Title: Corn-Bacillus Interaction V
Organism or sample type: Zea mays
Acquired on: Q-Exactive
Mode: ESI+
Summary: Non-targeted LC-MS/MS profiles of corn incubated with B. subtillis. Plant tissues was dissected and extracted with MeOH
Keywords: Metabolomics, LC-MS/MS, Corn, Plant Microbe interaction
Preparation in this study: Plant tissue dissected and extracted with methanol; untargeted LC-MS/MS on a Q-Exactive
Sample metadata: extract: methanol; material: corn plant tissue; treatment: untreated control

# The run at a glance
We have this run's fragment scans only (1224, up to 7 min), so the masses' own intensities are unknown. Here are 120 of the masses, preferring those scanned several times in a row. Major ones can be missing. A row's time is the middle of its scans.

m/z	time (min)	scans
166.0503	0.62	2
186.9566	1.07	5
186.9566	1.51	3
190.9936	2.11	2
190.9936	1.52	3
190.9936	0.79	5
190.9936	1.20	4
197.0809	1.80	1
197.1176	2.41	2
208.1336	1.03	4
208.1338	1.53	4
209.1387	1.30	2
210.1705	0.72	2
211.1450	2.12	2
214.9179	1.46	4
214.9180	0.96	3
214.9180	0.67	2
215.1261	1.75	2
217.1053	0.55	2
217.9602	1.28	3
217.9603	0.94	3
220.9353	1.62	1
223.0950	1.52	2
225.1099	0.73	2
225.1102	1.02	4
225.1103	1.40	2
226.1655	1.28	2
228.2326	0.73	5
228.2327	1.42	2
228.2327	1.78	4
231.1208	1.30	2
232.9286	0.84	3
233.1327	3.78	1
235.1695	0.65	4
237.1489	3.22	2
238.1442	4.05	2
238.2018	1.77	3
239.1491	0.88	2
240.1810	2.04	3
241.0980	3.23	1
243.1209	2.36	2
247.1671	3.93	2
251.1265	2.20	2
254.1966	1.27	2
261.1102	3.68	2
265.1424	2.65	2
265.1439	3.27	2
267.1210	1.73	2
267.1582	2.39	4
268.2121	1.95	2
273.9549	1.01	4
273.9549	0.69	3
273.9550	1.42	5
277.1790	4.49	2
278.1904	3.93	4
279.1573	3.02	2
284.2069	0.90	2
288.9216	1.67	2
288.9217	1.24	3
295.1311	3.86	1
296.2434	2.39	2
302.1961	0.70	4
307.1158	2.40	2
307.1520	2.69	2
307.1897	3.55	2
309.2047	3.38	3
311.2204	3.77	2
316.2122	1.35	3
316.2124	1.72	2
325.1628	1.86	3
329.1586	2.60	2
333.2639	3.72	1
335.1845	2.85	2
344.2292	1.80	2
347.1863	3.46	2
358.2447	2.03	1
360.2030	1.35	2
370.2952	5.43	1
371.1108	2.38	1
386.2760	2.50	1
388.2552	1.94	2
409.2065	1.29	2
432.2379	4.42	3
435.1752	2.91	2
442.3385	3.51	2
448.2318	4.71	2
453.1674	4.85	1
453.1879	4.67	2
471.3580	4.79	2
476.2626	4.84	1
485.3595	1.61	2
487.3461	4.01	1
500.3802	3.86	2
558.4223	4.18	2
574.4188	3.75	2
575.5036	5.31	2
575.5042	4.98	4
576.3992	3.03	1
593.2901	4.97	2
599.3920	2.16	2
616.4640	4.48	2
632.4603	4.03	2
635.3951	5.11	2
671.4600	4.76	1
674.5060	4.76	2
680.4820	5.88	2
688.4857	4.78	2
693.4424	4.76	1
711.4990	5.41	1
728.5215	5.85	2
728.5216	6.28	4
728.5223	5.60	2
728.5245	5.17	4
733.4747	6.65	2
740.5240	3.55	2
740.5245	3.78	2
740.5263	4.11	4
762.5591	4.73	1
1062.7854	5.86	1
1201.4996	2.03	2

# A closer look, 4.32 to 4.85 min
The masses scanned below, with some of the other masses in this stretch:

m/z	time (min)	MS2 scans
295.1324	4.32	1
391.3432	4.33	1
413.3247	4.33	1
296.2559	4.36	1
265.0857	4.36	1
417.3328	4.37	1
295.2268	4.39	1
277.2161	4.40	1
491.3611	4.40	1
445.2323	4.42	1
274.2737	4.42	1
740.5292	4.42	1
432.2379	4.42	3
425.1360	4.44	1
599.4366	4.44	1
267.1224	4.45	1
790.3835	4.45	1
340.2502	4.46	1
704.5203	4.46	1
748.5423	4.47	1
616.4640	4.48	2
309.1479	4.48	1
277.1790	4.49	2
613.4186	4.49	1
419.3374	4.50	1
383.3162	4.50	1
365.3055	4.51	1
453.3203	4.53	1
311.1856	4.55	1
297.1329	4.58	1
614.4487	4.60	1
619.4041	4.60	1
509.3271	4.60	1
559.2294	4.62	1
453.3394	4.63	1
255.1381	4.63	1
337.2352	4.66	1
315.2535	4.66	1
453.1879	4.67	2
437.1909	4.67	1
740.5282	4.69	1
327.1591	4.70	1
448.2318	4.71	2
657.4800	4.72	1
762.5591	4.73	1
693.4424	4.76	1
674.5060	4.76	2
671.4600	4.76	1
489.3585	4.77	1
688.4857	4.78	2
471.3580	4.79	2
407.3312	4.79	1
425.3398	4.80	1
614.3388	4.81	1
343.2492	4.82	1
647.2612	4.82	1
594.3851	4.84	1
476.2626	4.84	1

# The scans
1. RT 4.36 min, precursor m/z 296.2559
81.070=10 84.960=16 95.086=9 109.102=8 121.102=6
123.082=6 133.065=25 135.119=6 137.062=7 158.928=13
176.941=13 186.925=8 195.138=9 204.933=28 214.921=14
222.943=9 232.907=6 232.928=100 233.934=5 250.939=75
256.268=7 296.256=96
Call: Likely inorganic or metal-containing ion.

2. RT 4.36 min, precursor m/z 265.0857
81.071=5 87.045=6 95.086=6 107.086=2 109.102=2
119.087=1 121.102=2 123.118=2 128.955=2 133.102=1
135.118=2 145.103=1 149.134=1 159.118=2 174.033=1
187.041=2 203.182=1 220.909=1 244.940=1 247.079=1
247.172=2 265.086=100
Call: By mass alone: 123.118 C9H15+, 109.102 C8H13+, 107.086 C8H11+, 95.086 C7H11+, 87.045 C4H7O2+, 81.071 C6H9+.

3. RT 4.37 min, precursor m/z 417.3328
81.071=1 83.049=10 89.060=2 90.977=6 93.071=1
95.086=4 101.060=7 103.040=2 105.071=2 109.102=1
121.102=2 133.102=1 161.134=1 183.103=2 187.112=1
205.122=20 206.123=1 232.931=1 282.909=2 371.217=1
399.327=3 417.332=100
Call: By mass alone: 133.102 C10H13+, 109.102 C8H13+, 105.071 C8H9+, 103.040 C4H7O3+, 95.086 C7H11+, 93.071 C7H9+, 89.060 C4H9O2+, 81.071 C6H9+. Ranked ion formulas (unconfirmed): C22H45N2O5+, score 0.43.

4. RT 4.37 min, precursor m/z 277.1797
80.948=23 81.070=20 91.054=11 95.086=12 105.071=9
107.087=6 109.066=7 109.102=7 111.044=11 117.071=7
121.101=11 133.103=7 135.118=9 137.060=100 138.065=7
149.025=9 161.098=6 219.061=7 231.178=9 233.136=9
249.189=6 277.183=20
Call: The ion is C17H25O3+. This scan alone may not settle the call.
Annotated peaks: 81.070 = C6H9+ loss of C11H16O3 | 91.054 = C7H7+ loss of C10H18O3 | 95.086 = C7H11+ loss of C10H14O3 | 105.071 = C8H9+ loss of C9H16O3 | 107.087 = C8H11+ loss of C9H14O3 | 111.044 = C6H7O2+ loss of C11H18O | 121.101 = C9H13+ loss of C8H12O3 | 137.060 = C8H9O2+ loss of C9H16O | 277.183 = C17H25O3+ precursor
Structure candidates for C17H24O3 [M+H]+, most likely first: Onchidal, C=C1CCCC(C)(C)C1CC=C(C=O)C=COC(C)=O (11%) | (3-formyl-7,11-dimethyldodeca-1,3,6,10-tetraenyl) acetate, CC(=O)OC=CC(C=O)=CCC=C(C)CCC=C(C)C (5%) | CC(=O)OC=CC(C=O)=CCC1C(C)=CCCC1(C)C (4%) | not listed (80%)

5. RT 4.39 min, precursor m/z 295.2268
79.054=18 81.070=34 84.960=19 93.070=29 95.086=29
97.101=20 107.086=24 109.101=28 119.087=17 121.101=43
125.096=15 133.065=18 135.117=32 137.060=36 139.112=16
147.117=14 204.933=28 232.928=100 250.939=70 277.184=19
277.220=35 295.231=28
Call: Tentative composition C18H31O3+.
Annotated peaks: 79.054 = C6H7+ | 81.070 = C6H9+ | 93.070 = C7H9+ | 95.086 = C7H11+ | 97.101 = C7H13+ loss of C11H18O3 | 107.086 = C8H11+ loss of C10H20O3 | 109.101 = C8H13+ loss of C10H18O3 | 121.101 = C9H13+ loss of C9H18O3 | 125.096 = C8H13O+ loss of C10H18O2 | 133.065 = C9H9O+ | 135.117 = C10H15+ loss of C8H16O3 | 137.060 = C8H9O2+ loss of C10H22O | 139.112 = C9H15O+ loss of C9H16O2 | 147.117 = C11H15+ loss of C7H16O3

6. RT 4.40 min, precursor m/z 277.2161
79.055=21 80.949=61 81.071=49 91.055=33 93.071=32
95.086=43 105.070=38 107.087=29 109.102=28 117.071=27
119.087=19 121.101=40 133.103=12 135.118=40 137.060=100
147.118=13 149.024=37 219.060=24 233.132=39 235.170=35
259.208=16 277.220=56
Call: By mass alone: 147.118 C11H15+, 121.101 C9H13+, 105.070 C8H9+, 95.086 C7H11+, 93.071 C7H9+, 91.055 C7H7+, 81.071 C6H9+, 79.055 C6H7+. Often a marker: 91.055 (benzyl or tropylium); isomers are possible.

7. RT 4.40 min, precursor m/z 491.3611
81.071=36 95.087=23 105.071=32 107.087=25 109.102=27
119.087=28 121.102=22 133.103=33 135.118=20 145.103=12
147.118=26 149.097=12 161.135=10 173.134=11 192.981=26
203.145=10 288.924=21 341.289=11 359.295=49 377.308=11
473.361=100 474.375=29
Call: By mass alone: 105.071 C8H9+, 95.087 C7H11+, 81.071 C6H9+.

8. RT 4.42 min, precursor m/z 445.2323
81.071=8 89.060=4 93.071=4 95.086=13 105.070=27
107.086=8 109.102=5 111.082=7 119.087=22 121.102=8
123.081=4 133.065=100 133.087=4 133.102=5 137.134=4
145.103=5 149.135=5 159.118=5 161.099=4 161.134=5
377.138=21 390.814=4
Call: Tentative composition C22H34N2NaO6+. This ion alone may not settle the call.
Annotated peaks: 81.071 = C6H9+ | 93.071 = C7H9+ | 95.086 = C7H11+ | 105.070 = C8H9+ | 107.086 = C8H11+ | 121.102 = C9H13+ | 133.065 = C9H9O+

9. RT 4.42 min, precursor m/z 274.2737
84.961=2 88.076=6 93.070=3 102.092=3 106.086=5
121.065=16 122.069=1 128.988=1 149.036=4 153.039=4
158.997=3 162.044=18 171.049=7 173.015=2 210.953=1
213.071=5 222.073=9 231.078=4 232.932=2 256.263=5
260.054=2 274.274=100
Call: Tentative composition C16H36NO2+. This scan alone may not settle the call.

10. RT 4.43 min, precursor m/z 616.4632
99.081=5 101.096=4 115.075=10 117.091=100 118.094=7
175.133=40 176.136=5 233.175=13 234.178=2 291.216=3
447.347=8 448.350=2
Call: [M+NH4]+ of C30H62O11: PPG (10), CC(O)COC(C)COC(C)COC(C)COC(C)COC(C)COC(C)COC(C)COC(C)COC(C)CO, or an isomer much like it. Likely class: Organooxygen compounds.
Annotated peaks: 99.081 = C6H11O+ | 115.075 = C6H11O2+ | 117.091 = C6H13O2+ | 175.133 = C9H19O3+ | 233.175 = C12H25O4+
Structure candidates for C30H62O11 [M+NH4]+, most likely first: PPG (10), CC(O)COC(C)COC(C)COC(C)COC(C)COC(C)COC(C)COC(C)COC(C)COC(C)CO (48%) | CC(O)COC(C)COC(C)COC(C)COC(C)COCC(C)OCC(C)OCC(C)OCC(C)OCC(C)O (10%) | not listed (42%)

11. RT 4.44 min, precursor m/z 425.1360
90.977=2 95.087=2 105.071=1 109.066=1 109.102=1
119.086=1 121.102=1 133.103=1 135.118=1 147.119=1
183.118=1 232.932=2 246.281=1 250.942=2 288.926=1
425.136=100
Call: By mass alone: 135.118 C10H15+, 121.102 C9H13+, 119.086 C9H11+, 109.102 C8H13+, 109.066 C7H9O+, 105.071 C8H9+, 95.087 C7H11+.

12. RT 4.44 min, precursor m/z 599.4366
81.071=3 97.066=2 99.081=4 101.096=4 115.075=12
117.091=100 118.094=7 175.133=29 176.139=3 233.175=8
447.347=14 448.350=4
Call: Comes out with scan 10, and the two masses fit one molecule, C30H62O11, as [M+NH4]+ there and [M+H]+ here. Tentatively PPG (10), CC(O)COC(C)COC(C)COC(C)COC(C)COC(C)COC(C)COC(C)COC(C)COC(C)CO (C30H62O11, [M+H]+). Likely class: Organooxygen compounds.
Annotated peaks: 99.081 = C6H11O+ | 101.096 = C6H13O+ | 115.075 = C6H11O2+ | 117.091 = C6H13O2+ | 175.133 = C9H19O3+ | 233.175 = C12H25O4+
Structure candidates for C30H62O11 [M+H]+, most likely first: PPG (10), CC(O)COC(C)COC(C)COC(C)COC(C)COC(C)COC(C)COC(C)COC(C)COC(C)CO (51%) | CC(O)COC(C)COC(C)COC(C)COC(C)COCC(C)OCC(C)OCC(C)OCC(C)OCC(C)O (9%) | not listed (40%)

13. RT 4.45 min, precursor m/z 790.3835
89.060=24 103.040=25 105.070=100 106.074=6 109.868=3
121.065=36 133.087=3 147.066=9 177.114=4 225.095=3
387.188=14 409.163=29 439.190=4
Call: Tentative composition C44H56NO12+. This ion alone may not settle the call.
Annotated peaks: 105.070 = C8H9+ | 121.065 = C8H9O+ | 147.066 = C6H11O4+ | 387.188 = C15H31O11+ | 409.163 = C24H25O6+

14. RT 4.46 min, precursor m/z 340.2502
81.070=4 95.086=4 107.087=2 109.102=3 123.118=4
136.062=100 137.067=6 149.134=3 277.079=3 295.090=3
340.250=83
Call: Not annotated.

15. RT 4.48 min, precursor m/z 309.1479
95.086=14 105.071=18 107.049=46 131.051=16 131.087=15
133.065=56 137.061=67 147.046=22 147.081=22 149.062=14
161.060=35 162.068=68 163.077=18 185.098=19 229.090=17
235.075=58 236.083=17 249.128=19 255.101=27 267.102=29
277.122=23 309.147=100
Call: The ion is C20H21O3+.
Annotated peaks: 95.086 = C7H11+ | 107.049 = C7H7O+ | 133.065 = C9H9O+ loss of C11H12O2 | 147.081 = C10H11O+ loss of C10H10O2 | 161.060 = C10H9O2+ loss of C10H12O | 162.068 = C10H10O2+• | 235.075 = C16H11O2+ loss of C4H10O | 236.083 = C16H12O2+• | 249.128 = C18H17O+ loss of C2H4O2 | 255.101 = C16H15O3+ loss of C4H6 | 267.102 = C17H15O3+ loss of C3H6 | 277.122 = C19H17O2+ loss of CH4O | 309.147 = C20H21O3+ precursor

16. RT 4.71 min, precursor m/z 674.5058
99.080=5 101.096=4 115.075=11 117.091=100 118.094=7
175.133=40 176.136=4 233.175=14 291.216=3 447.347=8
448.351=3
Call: Likely PPG (11), CC(O)COC(C)COC(C)COC(C)COC(C)COC(C)COC(C)COC(C)COC(C)COC(C)COC(C)CO (C33H68O12, [M+NH4]+). Likely class: Organooxygen compounds.
Annotated peaks: 99.080 = C6H11O+ | 101.096 = C6H13O+ | 115.075 = C6H11O2+ | 117.091 = C6H13O2+ | 175.133 = C9H19O3+ | 233.175 = C12H25O4+
Structure candidates for C33H68O12 [M+NH4]+, most likely first: PPG (11), CC(O)COC(C)COC(C)COC(C)COC(C)COC(C)COC(C)COC(C)COC(C)COC(C)COC(C)CO (71%) | not listed (29%)

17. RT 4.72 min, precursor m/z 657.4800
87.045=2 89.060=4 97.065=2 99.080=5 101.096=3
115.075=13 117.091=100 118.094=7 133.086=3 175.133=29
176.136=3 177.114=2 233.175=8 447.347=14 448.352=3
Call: Comes out with scan 16, and the two masses fit one molecule, C33H68O12, as [M+NH4]+ there and [M+H]+ here. Likely PPG (11), CC(O)COC(C)COC(C)COC(C)COC(C)COC(C)COC(C)COC(C)COC(C)COC(C)COC(C)CO (C33H68O12, [M+H]+). Likely class: Organooxygen compounds.
Annotated peaks: 89.060 = C4H9O2+ from *COC(C)CO | 99.080 = C6H11O+ | 115.075 = C6H11O2+ | 117.091 = C6H13O2+ | 175.133 = C9H19O3+ | 233.175 = C12H25O4+
Structure candidates for C33H68O12 [M+H]+, most likely first: PPG (11), CC(O)COC(C)COC(C)COC(C)COC(C)COC(C)COC(C)COC(C)COC(C)COC(C)COC(C)CO (88%) | not listed (12%)

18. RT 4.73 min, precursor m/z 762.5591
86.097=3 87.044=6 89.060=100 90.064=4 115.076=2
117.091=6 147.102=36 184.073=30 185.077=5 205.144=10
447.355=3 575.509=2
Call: By mass alone: 89.060 C4H9O2+, 87.044 C4H7O2+. Often a marker: 89.060 (polyethylene glycol unit); isomers are possible.

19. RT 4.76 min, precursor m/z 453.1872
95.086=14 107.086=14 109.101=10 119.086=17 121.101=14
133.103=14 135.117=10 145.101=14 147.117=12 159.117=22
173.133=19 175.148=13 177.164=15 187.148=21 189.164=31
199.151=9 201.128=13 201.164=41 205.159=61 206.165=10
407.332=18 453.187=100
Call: By mass alone: 173.133 C13H17+, 159.117 C12H15+, 147.117 C11H15+, 145.101 C11H13+, 135.117 C10H15+, 121.101 C9H13+, 119.086 C9H11+, 109.101 C8H13+, 107.086 C8H11+, 95.086 C7H11+. Ranked ion formulas (unconfirmed): C21H29N2O9+, score 0.16; C33H25O2+, score 0.10.

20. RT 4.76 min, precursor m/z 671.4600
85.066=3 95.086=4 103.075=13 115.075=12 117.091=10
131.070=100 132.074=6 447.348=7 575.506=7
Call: The ion is C33H67O13+. This ion alone may not settle the call.
Annotated peaks: 103.075 = C5H11O2+ | 115.075 = C6H11O2+ | 117.091 = C6H13O2+ | 131.070 = C6H11O3+

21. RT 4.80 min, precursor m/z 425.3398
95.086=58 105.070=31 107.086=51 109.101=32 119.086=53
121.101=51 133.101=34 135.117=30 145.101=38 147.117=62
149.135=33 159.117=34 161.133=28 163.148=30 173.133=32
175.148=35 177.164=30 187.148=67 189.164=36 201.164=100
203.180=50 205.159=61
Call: The ion is C29H45O2+. Likely class: Prenol lipids.
Annotated peaks: 95.086 = C7H11+ | 105.070 = C8H9+ | 107.086 = C8H11+ | 109.101 = C8H13+ | 119.086 = C9H11+ | 121.101 = C9H13+ | 133.101 = C10H13+ | 135.117 = C10H15+ | 145.101 = C11H13+ | 147.117 = C11H15+ | 159.117 = C12H15+ | 161.133 = C12H17+ | 163.148 = C12H19+ | 173.133 = C13H17+ | 175.148 = C13H19+ | 177.164 = C13H21+ | 187.148 = C14H19+ | 189.164 = C14H21+ | 201.164 = C15H21+ | 203.180 = C15H23+ | 205.159 = C14H21O+

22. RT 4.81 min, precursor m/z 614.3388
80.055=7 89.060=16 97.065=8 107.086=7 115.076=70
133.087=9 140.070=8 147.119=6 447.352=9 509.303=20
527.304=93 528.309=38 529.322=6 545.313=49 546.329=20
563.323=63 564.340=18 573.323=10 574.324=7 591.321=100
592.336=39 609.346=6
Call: By mass alone: 107.086 C8H11+, 97.065 C6H9O+, 89.060 C4H9O2+. Often a marker: 89.060 (polyethylene glycol unit); isomers are possible.

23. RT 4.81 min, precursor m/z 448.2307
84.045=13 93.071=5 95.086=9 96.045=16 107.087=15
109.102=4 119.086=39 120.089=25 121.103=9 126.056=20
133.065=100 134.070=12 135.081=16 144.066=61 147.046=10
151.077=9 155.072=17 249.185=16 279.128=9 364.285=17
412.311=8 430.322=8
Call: Tentative composition C24H34NO7+. This scan alone may not settle the call.
Annotated peaks: 93.071 = C7H9+ | 95.086 = C7H11+ | 109.102 = C8H13+ | 119.086 = C9H11+ | 133.065 = C9H9O+ | 135.081 = C9H11O+ | 155.072 = C11H9N+• | 249.185 = C16H25O2+ loss of C8H9NO5

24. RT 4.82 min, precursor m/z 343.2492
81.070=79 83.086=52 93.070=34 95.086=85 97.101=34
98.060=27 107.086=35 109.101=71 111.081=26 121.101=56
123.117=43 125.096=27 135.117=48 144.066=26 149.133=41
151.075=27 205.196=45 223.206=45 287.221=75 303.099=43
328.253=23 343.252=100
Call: By mass alone: 149.133 C11H17+, 135.117 C10H15+, 123.117 C9H15+, 121.101 C9H13+, 109.101 C8H13+, 107.086 C8H11+, 97.101 C7H13+, 95.086 C7H11+, 93.070 C7H9+, 83.086 C6H11+, 81.070 C6H9+. Ranked ion formulas (unconfirmed): C20H31N4O+, score 0.15.

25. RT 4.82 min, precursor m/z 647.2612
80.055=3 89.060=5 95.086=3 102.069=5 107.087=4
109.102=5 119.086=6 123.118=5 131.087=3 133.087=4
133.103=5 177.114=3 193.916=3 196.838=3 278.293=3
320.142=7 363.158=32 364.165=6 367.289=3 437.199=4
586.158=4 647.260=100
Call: By mass alone: 133.087 C6H13O3+, 131.087 C10H11+, 119.086 C9H11+, 109.102 C8H13+, 95.086 C7H11+, 89.060 C4H9O2+. Often a marker: 89.060 (polyethylene glycol unit); isomers are possible.

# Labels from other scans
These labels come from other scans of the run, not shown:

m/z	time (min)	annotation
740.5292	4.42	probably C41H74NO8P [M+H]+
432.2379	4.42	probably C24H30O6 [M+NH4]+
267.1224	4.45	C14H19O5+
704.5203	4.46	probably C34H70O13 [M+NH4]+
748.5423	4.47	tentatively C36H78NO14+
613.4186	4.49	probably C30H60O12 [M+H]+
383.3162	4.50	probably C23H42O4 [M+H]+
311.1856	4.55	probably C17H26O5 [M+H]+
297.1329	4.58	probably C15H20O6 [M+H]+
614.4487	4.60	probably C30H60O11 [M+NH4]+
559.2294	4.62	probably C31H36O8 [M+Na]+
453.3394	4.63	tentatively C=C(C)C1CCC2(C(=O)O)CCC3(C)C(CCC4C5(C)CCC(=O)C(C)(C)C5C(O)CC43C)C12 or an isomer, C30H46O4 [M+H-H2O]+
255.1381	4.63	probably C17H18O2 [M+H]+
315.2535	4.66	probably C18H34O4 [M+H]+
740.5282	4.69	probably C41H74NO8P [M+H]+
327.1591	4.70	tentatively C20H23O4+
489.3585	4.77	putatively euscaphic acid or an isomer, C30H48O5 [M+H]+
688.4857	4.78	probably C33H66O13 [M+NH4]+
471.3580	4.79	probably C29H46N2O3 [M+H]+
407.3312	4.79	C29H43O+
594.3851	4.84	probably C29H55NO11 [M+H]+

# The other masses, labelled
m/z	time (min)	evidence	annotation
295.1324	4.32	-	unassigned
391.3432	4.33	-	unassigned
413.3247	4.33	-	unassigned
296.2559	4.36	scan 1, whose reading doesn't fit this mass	unassigned
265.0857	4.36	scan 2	unassigned
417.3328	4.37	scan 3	unassigned
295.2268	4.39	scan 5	tentatively C18H31O3+
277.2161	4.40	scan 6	unassigned
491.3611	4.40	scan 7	unassigned
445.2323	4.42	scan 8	tentatively C22H34N2NaO6+
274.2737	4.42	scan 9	tentatively C16H36NO2+
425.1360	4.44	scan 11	unassigned
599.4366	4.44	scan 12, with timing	probably [M+H]+ of the molecule that gives 616.4640 (PPG (10) or an isomer), usually a lab contaminant
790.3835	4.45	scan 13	tentatively C44H56NO12+
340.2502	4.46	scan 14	unassigned
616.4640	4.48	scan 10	PPG (10) or an isomer, C30H62O11 [M+NH4]+, usually a lab contaminant
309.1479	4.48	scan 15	C20H21O3+
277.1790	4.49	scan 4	probably C17H25O3+
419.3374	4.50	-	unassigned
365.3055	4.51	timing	probably [M+H-H2O]+ of the molecule that gives 383.3162 (C23H42O4)
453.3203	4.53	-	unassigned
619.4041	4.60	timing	probably [M+Na]+ of the molecule that gives 614.4487 (C30H60O11)
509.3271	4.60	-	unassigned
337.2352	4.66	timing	probably [M+Na]+ of the molecule that gives 315.2535 (C18H34O4)
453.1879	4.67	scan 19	unassigned
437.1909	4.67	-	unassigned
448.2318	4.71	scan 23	tentatively C24H34NO7+
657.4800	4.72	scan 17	likely PPG (11), C33H68O12 [M+H]+, usually a lab contaminant
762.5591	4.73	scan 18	unassigned
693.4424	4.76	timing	probably [M+Na]+ of the molecule that gives 688.4857 (C33H66O13)
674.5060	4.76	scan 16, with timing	probably [M+NH4]+ of the molecule that gives 657.4800 (likely PPG (11)), usually a lab contaminant
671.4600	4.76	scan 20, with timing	probably [M+H]+ of the molecule that gives 688.4857 (C33H66O13)
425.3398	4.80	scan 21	C29H45O2+
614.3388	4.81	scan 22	unassigned
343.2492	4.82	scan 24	unassigned
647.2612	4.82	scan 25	unassigned
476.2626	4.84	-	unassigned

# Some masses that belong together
- At 4.48 min, 2 masses probably come from one molecule, PPG (10) or an isomer (C30H62O11), usually a lab contaminant: 616.4640 [M+NH4]+ and 599.4366 [M+H]+.
- At 4.50 min, 2 masses probably come from one molecule, C23H42O4: 383.3162 [M+H]+ and 365.3055 [M+H-H2O]+.
- At 4.60 min, 2 masses probably come from one molecule, C30H60O11: 614.4487 [M+NH4]+ and 619.4041 [M+Na]+.
- At 4.66 min, 2 masses probably come from one molecule, C18H34O4: 315.2535 [M+H]+ and 337.2352 [M+Na]+.
- At 4.72 min, 2 masses probably come from one molecule, likely PPG (11) (C33H68O12), usually a lab contaminant: 657.4800 [M+H]+ and 674.5060 [M+NH4]+.
- At 4.78 min, 3 masses probably come from one molecule, C33H66O13: 688.4857 [M+NH4]+, 671.4600 [M+H]+ and 693.4424 [M+Na]+.